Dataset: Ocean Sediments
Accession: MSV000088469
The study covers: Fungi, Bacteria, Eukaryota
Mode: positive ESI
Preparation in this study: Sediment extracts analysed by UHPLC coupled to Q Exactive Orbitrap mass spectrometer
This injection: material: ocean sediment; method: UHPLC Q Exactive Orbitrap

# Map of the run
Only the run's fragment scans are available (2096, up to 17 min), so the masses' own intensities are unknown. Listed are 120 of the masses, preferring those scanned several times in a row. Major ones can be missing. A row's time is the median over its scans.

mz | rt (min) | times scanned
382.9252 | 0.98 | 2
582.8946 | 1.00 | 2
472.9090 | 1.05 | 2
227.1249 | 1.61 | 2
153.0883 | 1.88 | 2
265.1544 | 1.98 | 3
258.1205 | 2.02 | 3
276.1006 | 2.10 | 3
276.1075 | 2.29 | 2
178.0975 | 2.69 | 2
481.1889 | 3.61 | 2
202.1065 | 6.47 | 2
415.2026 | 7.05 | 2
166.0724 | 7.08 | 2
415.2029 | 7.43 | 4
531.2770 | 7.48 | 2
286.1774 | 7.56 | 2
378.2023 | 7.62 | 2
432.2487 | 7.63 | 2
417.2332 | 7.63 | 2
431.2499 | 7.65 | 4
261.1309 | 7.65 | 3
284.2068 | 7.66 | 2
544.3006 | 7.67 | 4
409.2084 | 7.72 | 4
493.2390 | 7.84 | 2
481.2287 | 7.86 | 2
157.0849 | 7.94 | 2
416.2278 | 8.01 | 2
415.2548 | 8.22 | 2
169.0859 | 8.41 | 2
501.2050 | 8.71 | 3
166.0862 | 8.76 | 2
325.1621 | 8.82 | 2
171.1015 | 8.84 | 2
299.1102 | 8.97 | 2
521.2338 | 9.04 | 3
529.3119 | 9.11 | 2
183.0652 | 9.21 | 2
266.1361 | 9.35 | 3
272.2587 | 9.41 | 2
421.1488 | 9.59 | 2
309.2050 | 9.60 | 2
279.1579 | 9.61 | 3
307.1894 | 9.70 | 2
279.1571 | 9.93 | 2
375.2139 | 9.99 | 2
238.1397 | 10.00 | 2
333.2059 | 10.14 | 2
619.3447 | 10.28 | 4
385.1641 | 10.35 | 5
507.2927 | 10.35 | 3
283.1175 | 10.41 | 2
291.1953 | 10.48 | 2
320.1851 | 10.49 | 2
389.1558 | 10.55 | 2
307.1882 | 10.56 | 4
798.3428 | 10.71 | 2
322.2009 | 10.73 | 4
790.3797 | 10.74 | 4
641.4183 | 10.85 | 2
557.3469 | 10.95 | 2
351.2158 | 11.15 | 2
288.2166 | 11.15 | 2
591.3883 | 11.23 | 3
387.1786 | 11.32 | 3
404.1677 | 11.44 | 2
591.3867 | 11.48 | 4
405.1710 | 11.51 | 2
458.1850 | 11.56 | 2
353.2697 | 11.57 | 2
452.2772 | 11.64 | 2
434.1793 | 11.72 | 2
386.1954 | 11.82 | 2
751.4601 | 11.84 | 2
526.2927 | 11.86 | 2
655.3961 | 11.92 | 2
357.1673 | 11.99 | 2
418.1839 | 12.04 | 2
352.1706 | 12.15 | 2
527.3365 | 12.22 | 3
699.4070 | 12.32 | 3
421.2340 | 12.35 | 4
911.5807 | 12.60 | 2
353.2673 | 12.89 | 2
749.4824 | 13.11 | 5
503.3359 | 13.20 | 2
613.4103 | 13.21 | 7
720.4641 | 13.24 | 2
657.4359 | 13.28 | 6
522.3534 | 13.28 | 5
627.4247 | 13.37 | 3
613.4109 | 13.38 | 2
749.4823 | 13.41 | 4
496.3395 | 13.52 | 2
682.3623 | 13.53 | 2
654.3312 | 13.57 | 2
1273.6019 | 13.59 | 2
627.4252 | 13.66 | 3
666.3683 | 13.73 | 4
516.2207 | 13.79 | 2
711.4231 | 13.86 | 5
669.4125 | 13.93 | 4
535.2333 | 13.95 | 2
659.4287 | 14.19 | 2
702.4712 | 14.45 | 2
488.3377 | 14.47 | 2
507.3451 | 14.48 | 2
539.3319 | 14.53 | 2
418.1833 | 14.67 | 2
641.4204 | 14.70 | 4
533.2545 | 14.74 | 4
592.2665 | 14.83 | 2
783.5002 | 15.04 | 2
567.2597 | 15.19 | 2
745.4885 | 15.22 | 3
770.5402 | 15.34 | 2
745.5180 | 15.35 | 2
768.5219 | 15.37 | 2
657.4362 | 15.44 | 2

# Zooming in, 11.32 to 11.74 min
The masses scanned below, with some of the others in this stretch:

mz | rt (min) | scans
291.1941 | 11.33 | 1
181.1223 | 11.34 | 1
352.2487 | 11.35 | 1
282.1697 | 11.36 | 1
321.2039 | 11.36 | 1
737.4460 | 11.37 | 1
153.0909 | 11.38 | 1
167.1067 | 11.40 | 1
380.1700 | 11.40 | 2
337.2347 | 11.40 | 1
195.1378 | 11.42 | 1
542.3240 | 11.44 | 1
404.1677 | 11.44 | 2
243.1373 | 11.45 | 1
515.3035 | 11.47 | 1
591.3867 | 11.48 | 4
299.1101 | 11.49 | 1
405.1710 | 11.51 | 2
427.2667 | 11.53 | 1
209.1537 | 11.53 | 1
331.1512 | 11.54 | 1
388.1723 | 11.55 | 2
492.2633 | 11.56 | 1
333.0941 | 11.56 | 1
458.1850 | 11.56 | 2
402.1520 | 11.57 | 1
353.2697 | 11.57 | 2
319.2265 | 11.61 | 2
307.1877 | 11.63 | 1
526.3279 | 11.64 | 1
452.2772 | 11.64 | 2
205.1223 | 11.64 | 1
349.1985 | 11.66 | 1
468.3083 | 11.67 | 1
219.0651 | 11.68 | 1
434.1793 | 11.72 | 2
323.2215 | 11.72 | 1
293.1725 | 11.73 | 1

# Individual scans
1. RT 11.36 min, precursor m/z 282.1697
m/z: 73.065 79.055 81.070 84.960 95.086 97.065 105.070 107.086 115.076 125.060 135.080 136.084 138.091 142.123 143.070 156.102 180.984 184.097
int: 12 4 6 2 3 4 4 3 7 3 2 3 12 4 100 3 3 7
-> Ion C15H24NO4+, likely [M+NH4]+ of C15H20O4; structure open. Estimated probability 0.94.
Peak assignments:
  m/z 184.097 C9H14NO3+ (loss of C6H10O)
  m/z 143.070 C7H11O3+
  m/z 115.076 C6H11O2+
  m/z 97.065 C6H9O+
  m/z 81.070 C6H9+
  m/z 73.065 C4H9O+

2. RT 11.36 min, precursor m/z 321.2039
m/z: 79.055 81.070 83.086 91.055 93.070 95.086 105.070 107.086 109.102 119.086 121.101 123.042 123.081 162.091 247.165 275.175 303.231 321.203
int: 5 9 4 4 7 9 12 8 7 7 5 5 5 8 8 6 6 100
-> Fragments with one fitting formula: 123.081 C8H11O+, 121.101 C9H13+, 119.086 C9H11+, 109.102 C8H13+, 107.086 C8H11+, 105.070 C8H9+, 95.086 C7H11+, 93.070 C7H9+, 91.055 C7H7+, 83.086 C6H11+, 81.070 C6H9+, 79.055 C6H7+.

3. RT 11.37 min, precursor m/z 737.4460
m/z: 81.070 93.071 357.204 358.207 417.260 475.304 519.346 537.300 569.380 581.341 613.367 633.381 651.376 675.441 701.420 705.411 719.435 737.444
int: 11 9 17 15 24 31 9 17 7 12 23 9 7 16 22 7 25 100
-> Ion C38H66NaO12+, likely [M+Na]+ of C38H66O12; structure open.

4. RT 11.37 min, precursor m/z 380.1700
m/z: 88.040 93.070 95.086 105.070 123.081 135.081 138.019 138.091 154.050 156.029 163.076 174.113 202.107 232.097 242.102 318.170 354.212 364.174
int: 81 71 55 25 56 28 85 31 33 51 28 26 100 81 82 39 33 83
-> Ion C19H26NO7+, likely [M+H]+ of C19H25NO7; structure open. Estimated probability 0.86.
Peak assignments:
  m/z 318.170 C18H24NO4+ (loss of CH2O3)
  m/z 242.102 C11H16NO5+
  m/z 232.097 C13H14NO3+
  m/z 202.107 C9H16NO4+
  m/z 174.113 C8H16NO3+
  m/z 163.076 C10H11O2+
  m/z 156.029 C6H6NO4+
  m/z 154.050 C7H8NO3+
  m/z 138.091 C8H12NO+
  m/z 138.019 C6H4NO3+
  m/z 135.081 C9H11O+
  m/z 123.081 C8H11O+
  m/z 105.070 C8H9+
  m/z 95.086 C7H11+
  m/z 93.070 C7H9+
  m/z 88.040 C3H6NO2+

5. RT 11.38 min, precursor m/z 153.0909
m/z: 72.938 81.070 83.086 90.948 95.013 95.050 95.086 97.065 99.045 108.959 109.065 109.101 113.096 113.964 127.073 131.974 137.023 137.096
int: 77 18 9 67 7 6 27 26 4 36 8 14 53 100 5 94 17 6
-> Composition C9H13O2+; not identified further. Possibly formed in the source. Some main peaks are unassigned, so the spectrum may be mixed.

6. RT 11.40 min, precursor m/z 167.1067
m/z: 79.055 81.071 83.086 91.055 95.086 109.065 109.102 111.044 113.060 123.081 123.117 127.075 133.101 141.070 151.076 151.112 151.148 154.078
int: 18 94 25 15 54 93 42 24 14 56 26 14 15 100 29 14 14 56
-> Precursor loses CO2 to 123.117, C4H8 to 111.044. Fragments with one fitting formula: 151.112 C10H15O+, 151.076 C9H11O2+, 133.101 C10H13+, 127.075 C7H11O2+, 123.117 C9H15+, 123.081 C8H11O+, 113.060 C6H9O2+, 111.044 C6H7O2+, 109.102 C8H13+, 109.065 C7H9O+, 95.086 C7H11+, 91.055 C7H7+, 83.086 C6H11+, 81.071 C6H9+, 79.055 C6H7+.

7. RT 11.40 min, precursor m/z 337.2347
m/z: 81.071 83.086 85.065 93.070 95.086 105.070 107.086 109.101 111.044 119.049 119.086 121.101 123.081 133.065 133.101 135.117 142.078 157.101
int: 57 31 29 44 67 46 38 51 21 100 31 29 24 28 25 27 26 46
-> Ion formula probably C18H34NaO4+. The call may need more than this one scan. Estimated probability 0.67.
Peak assignments:
  m/z 157.101 C12H13+
  m/z 135.117 C10H15+
  m/z 133.101 C10H13+
  m/z 133.065 C9H9O+
  m/z 123.081 C8H11O+
  m/z 121.101 C9H13+
  m/z 119.086 C9H11+
  m/z 119.049 C8H7O+
  m/z 111.044 C6H7O2+
  m/z 109.101 C8H13+
  m/z 107.086 C8H11+
  m/z 105.070 C8H9+
  m/z 95.086 C7H11+
  m/z 93.070 C7H9+
  m/z 85.065 C5H9O+
  m/z 83.086 C6H11+
  m/z 81.071 C6H9+

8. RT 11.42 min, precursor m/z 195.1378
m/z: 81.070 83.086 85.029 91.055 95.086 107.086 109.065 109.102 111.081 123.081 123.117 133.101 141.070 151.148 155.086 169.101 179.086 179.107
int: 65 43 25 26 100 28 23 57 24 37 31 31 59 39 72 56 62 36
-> Precursor loses CO2 to 151.148. Fragments with one fitting formula: 151.148 C11H19+, 133.101 C10H13+, 123.117 C9H15+, 123.081 C8H11O+, 111.081 C7H11O+, 109.102 C8H13+, 109.065 C7H9O+, 107.086 C8H11+, 95.086 C7H11+, 91.055 C7H7+, 85.029 C4H5O2+, 83.086 C6H11+, 81.070 C6H9+.

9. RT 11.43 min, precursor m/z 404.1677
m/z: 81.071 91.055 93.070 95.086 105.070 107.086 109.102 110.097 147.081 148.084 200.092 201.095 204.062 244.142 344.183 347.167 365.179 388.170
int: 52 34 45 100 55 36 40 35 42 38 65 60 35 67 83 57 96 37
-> Fragments with one fitting formula: 110.097 C7H12N+, 109.102 C8H13+, 107.086 C8H11+, 105.070 C8H9+, 95.086 C7H11+, 93.070 C7H9+, 91.055 C7H7+, 81.071 C6H9+.

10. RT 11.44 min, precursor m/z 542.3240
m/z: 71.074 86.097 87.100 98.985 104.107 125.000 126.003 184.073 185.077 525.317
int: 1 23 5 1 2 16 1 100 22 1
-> Lipid: LPC 20:5 (C28H48NO7P, [M+H]+).
Peak assignments:
  m/z 184.073 C5H15NO4P+
  m/z 125.000 C2H6O4P+
  m/z 86.097 C5H12N+

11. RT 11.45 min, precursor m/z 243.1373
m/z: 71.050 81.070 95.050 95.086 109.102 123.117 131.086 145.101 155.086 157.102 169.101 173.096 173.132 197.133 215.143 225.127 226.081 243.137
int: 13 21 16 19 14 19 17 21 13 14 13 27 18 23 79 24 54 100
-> Ion formula probably C16H19O2+. Estimated probability 0.59.
Peak assignments:
  m/z 243.137 C16H19O2+ precursor
  m/z 225.127 C16H17O+ (loss of H2O)
  m/z 215.143 C15H19O+ (loss of CO)
  m/z 197.133 C15H17+ (loss of CH2O2)
  m/z 173.132 C13H17+ (loss of C3H2O2)
  m/z 173.096 C12H13O+ (loss of C4H6O)
  m/z 169.101 C13H13+ (loss of C3H6O2)
  m/z 157.102 C12H13+ (loss of C4H6O2)
  m/z 155.086 C12H11+ (loss of C4H8O2)
  m/z 145.101 C11H13+ (loss of C5H6O2)
  m/z 131.086 C10H11+
  m/z 123.117 C9H15+
  m/z 109.102 C8H13+
  m/z 95.086 C7H11+
  m/z 95.050 C6H7O+
  m/z 81.070 C6H9+
  m/z 71.050 C4H7O+

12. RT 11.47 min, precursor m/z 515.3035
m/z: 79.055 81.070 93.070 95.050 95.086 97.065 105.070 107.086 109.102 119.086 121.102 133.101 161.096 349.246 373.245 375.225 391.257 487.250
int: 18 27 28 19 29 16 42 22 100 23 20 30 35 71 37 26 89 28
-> Fragments with one fitting formula: 133.101 C10H13+, 121.102 C9H13+, 119.086 C9H11+, 109.102 C8H13+, 107.086 C8H11+, 105.070 C8H9+, 97.065 C6H9O+, 95.086 C7H11+, 95.050 C6H7O+, 93.070 C7H9+, 81.070 C6H9+, 79.055 C6H7+.

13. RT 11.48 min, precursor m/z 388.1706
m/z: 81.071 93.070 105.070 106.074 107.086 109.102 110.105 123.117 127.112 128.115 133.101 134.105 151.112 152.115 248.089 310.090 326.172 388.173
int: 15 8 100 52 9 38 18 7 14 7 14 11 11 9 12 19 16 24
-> Tentative formulas, best first: C16H26N3O8+ 0.34. Fragments with one fitting formula: 151.112 C10H15O+, 133.101 C10H13+, 127.112 C8H15O+, 123.117 C9H15+, 109.102 C8H13+, 107.086 C8H11+, 105.070 C8H9+, 93.070 C7H9+, 81.071 C6H9+.

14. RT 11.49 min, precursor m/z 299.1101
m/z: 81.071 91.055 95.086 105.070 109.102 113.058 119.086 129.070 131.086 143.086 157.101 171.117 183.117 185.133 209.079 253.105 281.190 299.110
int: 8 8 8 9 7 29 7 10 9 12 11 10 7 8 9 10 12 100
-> Ion formula probably C12H20NaO7+. The call may need more than this one scan. Estimated probability 0.73.
Peak assignments:
  m/z 299.110 C12H20NaO7+ precursor
  m/z 253.105 C11H18NaO5+ (loss of CH2O2)
  m/z 209.079 C9H14NaO4+ (loss of C3H6O3)
  m/z 157.101 C12H13+
  m/z 143.086 C11H11+
  m/z 131.086 C10H11+
  m/z 129.070 C10H9+
  m/z 119.086 C9H11+
  m/z 113.058 C4H10NaO2+
  m/z 109.102 C8H13+
  m/z 105.070 C8H9+
  m/z 95.086 C7H11+
  m/z 91.055 C7H7+
  m/z 81.071 C6H9+
Chance of each structure for C12H20O7 [M+Na]+:
  3R-[3R-(3R-Hydroxybutyryloxy)-butyryloxy)buteric acid, CC(O)CC(=O)OC(C)CC(=O)OC(C)CC(=O)O, p=0.35
  other, p=0.65

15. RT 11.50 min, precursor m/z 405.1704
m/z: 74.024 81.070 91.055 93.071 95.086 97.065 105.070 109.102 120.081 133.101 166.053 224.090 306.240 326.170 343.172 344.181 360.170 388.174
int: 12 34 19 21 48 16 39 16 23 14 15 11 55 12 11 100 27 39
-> Fragments with one fitting formula: 133.101 C10H13+, 120.081 C8H10N+, 109.102 C8H13+, 105.070 C8H9+, 97.065 C6H9O+, 95.086 C7H11+, 93.071 C7H9+, 91.055 C7H7+, 81.070 C6H9+.

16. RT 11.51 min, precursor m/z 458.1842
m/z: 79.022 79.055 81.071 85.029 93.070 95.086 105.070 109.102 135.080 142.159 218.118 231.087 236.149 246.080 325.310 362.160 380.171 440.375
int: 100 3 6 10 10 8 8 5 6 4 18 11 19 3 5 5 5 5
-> Tentative formulas, best first: C21H32NO8S+ 0.72. Under C21H32NO8S+: fragments: 380.171 C19H26NO7+, 362.160 C19H24NO6+, 236.149 C10H22NO5+, 231.087 C10H15O6+, 218.118 C13H16NO2+, 135.080 C9H11O+, 109.102 C8H13+, 105.070 C8H9+, 95.086 C7H11+, 93.070 C7H9+, 85.029 C4H5O2+, 81.071 C6H9+, 79.022 C2H7OS+.

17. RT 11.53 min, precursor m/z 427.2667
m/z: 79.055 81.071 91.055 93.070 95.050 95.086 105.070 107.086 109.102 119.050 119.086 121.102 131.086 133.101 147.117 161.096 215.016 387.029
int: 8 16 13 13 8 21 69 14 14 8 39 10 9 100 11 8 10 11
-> Tentative formulas, best first: C21H40NaO7+ 0.14. Fragments with one fitting formula: 147.117 C11H15+, 133.101 C10H13+, 131.086 C10H11+, 121.102 C9H13+, 119.086 C9H11+, 109.102 C8H13+, 107.086 C8H11+, 105.070 C8H9+, 95.086 C7H11+, 95.050 C6H7O+, 93.070 C7H9+, 91.055 C7H7+, 81.071 C6H9+, 79.055 C6H7+.

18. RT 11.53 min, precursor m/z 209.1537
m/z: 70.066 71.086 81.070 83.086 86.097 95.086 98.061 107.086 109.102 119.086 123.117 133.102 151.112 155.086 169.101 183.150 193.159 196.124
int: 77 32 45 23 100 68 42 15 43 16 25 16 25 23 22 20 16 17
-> Fragments with one fitting formula: 151.112 C10H15O+, 133.102 C10H13+, 123.117 C9H15+, 119.086 C9H11+, 109.102 C8H13+, 107.086 C8H11+, 95.086 C7H11+, 86.097 C5H12N+, 83.086 C6H11+, 81.070 C6H9+.

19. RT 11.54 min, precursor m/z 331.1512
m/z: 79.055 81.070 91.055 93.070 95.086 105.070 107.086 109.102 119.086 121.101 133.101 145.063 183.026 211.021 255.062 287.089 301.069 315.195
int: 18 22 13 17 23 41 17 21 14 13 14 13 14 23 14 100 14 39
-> Ion C17H24NaO5+, likely [M+Na]+ of C17H24O5; structure open. Estimated probability 0.77.
Peak assignments:
  m/z 287.089 C14H16NaO5+ (loss of C3H8)
  m/z 183.026 C6H8NaO5+
  m/z 145.063 C8H10NaO+
  m/z 133.101 C10H13+
  m/z 121.101 C9H13+
  m/z 119.086 C9H11+
  m/z 109.102 C8H13+
  m/z 107.086 C8H11+
  m/z 105.070 C8H9+
  m/z 95.086 C7H11+
  m/z 93.070 C7H9+
  m/z 91.055 C7H7+
  m/z 81.070 C6H9+
  m/z 79.055 C6H7+

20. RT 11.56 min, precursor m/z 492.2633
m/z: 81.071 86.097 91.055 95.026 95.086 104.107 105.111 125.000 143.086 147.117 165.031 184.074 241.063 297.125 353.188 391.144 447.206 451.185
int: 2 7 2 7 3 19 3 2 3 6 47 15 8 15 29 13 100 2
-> Precursor loses C2H7N to 447.206. Fragments with one fitting formula: 147.117 C11H15+, 104.107 C5H14NO+, 86.097 C5H12N+.

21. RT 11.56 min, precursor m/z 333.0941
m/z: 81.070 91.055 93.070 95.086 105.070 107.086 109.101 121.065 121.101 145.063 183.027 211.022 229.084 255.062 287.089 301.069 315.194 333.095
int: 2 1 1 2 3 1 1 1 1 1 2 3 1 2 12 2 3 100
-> Ion C15H18NaO7+, likely [M+Na]+ of C15H18O7; structure open. Estimated probability 0.98.
Peak assignments:
  m/z 333.095 C15H18NaO7+ precursor
  m/z 301.069 C14H14NaO6+ (loss of CH4O)
  m/z 287.089 C14H16NaO5+ (loss of CH2O2)
  m/z 229.084 C12H14NaO3+
  m/z 211.022 C7H8NaO6+
  m/z 183.027 C6H8NaO5+
  m/z 145.063 C8H10NaO+
  m/z 121.101 C9H13+
  m/z 121.065 C8H9O+
  m/z 109.101 C8H13+
  m/z 107.086 C8H11+
  m/z 105.070 C8H9+
  m/z 95.086 C7H11+
  m/z 93.070 C7H9+
  m/z 91.055 C7H7+
  m/z 81.070 C6H9+

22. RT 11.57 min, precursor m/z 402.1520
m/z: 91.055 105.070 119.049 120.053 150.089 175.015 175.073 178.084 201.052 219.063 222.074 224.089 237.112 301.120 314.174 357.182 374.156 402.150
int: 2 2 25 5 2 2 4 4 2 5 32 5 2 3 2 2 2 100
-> Tentative formulas, best first: C19H25NNaO7+ 0.21. Fragments with one fitting formula: 105.070 C8H9+, 91.055 C7H7+.

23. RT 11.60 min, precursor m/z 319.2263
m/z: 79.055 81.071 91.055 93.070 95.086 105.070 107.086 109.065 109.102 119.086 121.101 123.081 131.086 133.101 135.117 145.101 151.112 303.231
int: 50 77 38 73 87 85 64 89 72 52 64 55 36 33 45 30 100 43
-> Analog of FA 18:4; mass difference +42.0106, +C2H2O. Ion C20H31O3+, neutral C20H30O3. The link is tentative.
Peak assignments:
  m/z 151.112 C10H15O+
  m/z 145.101 C11H13+
  m/z 135.117 C10H15+
  m/z 133.101 C10H13+
  m/z 131.086 C10H11+
  m/z 123.081 C8H11O+
  m/z 121.101 C9H13+
  m/z 119.086 C9H11+
  m/z 109.102 C8H13+
  m/z 109.065 C7H9O+
  m/z 107.086 C8H11+
  m/z 105.070 C8H9+
  m/z 95.086 C7H11+
  m/z 93.070 C7H9+
  m/z 91.055 C7H7+
  m/z 81.071 C6H9+
  m/z 79.055 C6H7+

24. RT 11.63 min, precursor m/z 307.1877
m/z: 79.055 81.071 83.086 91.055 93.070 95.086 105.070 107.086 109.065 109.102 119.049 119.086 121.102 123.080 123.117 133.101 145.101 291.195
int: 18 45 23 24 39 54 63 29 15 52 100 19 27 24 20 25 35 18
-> Ion C16H28NaO4+, likely [M+Na]+ of C16H28O4; structure open. Estimated probability 0.80.
Peak assignments:
  m/z 145.101 C11H13+
  m/z 133.101 C10H13+
  m/z 123.117 C9H15+
  m/z 123.080 C8H11O+
  m/z 121.102 C9H13+
  m/z 119.086 C9H11+
  m/z 119.049 C8H7O+
  m/z 109.102 C8H13+
  m/z 109.065 C7H9O+
  m/z 107.086 C8H11+
  m/z 105.070 C8H9+
  m/z 95.086 C7H11+
  m/z 93.070 C7H9+
  m/z 91.055 C7H7+
  m/z 83.086 C6H11+
  m/z 81.071 C6H9+
  m/z 79.055 C6H7+

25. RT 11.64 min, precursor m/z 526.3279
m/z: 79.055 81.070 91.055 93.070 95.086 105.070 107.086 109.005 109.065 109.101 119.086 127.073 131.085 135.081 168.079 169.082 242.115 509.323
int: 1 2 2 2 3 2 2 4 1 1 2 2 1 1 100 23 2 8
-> Tentative formulas, best first: C30H44N3O5+ 0.17.

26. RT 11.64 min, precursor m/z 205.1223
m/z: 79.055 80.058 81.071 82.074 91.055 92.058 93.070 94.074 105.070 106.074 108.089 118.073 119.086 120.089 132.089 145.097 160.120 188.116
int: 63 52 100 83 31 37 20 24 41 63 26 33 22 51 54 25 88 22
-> Ion formula probably C13H17O2+. Some main peaks are unassigned, so the spectrum may be mixed.

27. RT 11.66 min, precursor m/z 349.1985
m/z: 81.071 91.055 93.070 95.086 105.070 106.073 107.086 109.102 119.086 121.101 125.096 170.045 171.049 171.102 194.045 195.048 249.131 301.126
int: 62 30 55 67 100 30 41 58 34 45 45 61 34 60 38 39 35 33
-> Ion formula probably C18H30NaO5+. The call may need more than this one scan. Estimated probability 0.57.
Peak assignments:
  m/z 171.102 C9H15O3+
  m/z 125.096 C8H13O+
  m/z 121.101 C9H13+
  m/z 119.086 C9H11+
  m/z 109.102 C8H13+
  m/z 107.086 C8H11+
  m/z 105.070 C8H9+
  m/z 95.086 C7H11+
  m/z 93.070 C7H9+
  m/z 91.055 C7H7+
  m/z 81.071 C6H9+

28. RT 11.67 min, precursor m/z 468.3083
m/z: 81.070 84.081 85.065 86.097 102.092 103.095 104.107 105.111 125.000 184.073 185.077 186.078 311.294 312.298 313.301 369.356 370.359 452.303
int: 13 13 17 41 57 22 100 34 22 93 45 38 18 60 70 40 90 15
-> Level 3: LPC 14:0 | C22H46NO7P | [M+H]+.
Peak assignments:
  m/z 311.294 C20H39O2+
  m/z 184.073 C5H15NO4P+
  m/z 125.000 C2H6O4P+
  m/z 104.107 C5H14NO+
  m/z 102.092 C5H12NO+
  m/z 86.097 C5H12N+
  m/z 85.065 C5H9O+
  m/z 84.081 C5H10N+
  m/z 81.070 C6H9+

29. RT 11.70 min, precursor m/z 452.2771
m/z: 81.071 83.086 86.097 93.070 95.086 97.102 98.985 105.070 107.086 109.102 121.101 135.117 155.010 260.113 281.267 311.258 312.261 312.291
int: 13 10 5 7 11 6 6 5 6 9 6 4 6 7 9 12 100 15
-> Ion formula probably C21H43NO7P+.

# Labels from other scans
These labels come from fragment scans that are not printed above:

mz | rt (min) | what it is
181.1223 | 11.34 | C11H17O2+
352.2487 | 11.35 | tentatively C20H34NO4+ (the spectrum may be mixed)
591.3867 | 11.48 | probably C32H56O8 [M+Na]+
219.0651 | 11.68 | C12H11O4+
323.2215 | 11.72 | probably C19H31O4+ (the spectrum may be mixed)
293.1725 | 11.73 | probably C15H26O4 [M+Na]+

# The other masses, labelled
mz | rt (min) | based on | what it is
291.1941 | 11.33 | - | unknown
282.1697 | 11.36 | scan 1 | probably C15H20O4 [M+NH4]+
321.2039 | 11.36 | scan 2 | unknown
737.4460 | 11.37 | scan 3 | probably C38H66O12 [M+Na]+
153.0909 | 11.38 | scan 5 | probably C9H13O2+ (the spectrum may be mixed)
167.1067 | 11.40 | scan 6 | unknown
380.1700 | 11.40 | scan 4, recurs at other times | probably C19H25NO7 [M+H]+ (perhaps background, or a peak's tail)
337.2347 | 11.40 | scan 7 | tentatively C18H34NaO4+
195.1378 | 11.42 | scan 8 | unknown
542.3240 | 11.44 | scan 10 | LPC 20:5, C28H48NO7P [M+H]+
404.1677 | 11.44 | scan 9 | unknown
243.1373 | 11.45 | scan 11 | tentatively C16H19O2+
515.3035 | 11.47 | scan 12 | unknown
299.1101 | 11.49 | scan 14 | tentatively C12H20NaO7+
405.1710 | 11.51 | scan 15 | unknown
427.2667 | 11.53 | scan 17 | unknown
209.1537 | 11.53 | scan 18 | unknown
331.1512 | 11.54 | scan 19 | probably C17H24O5 [M+Na]+
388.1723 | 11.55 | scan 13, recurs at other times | unknown (perhaps background, or a peak's tail)
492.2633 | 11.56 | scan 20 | unknown
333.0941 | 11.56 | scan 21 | probably C15H18O7 [M+Na]+
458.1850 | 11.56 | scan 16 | unknown
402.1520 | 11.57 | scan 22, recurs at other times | unknown (perhaps background, or a peak's tail)
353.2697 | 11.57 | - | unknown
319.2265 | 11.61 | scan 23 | C20H31O3+
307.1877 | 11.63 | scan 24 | probably C16H28O4 [M+Na]+
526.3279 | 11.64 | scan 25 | unknown
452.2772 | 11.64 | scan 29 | tentatively C21H43NO7P+
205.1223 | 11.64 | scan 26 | tentatively C13H17O2+ (the spectrum may be mixed)
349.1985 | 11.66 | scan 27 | tentatively C18H30NaO5+
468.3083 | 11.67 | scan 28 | LPC 14:0, C22H46NO7P [M+H]+
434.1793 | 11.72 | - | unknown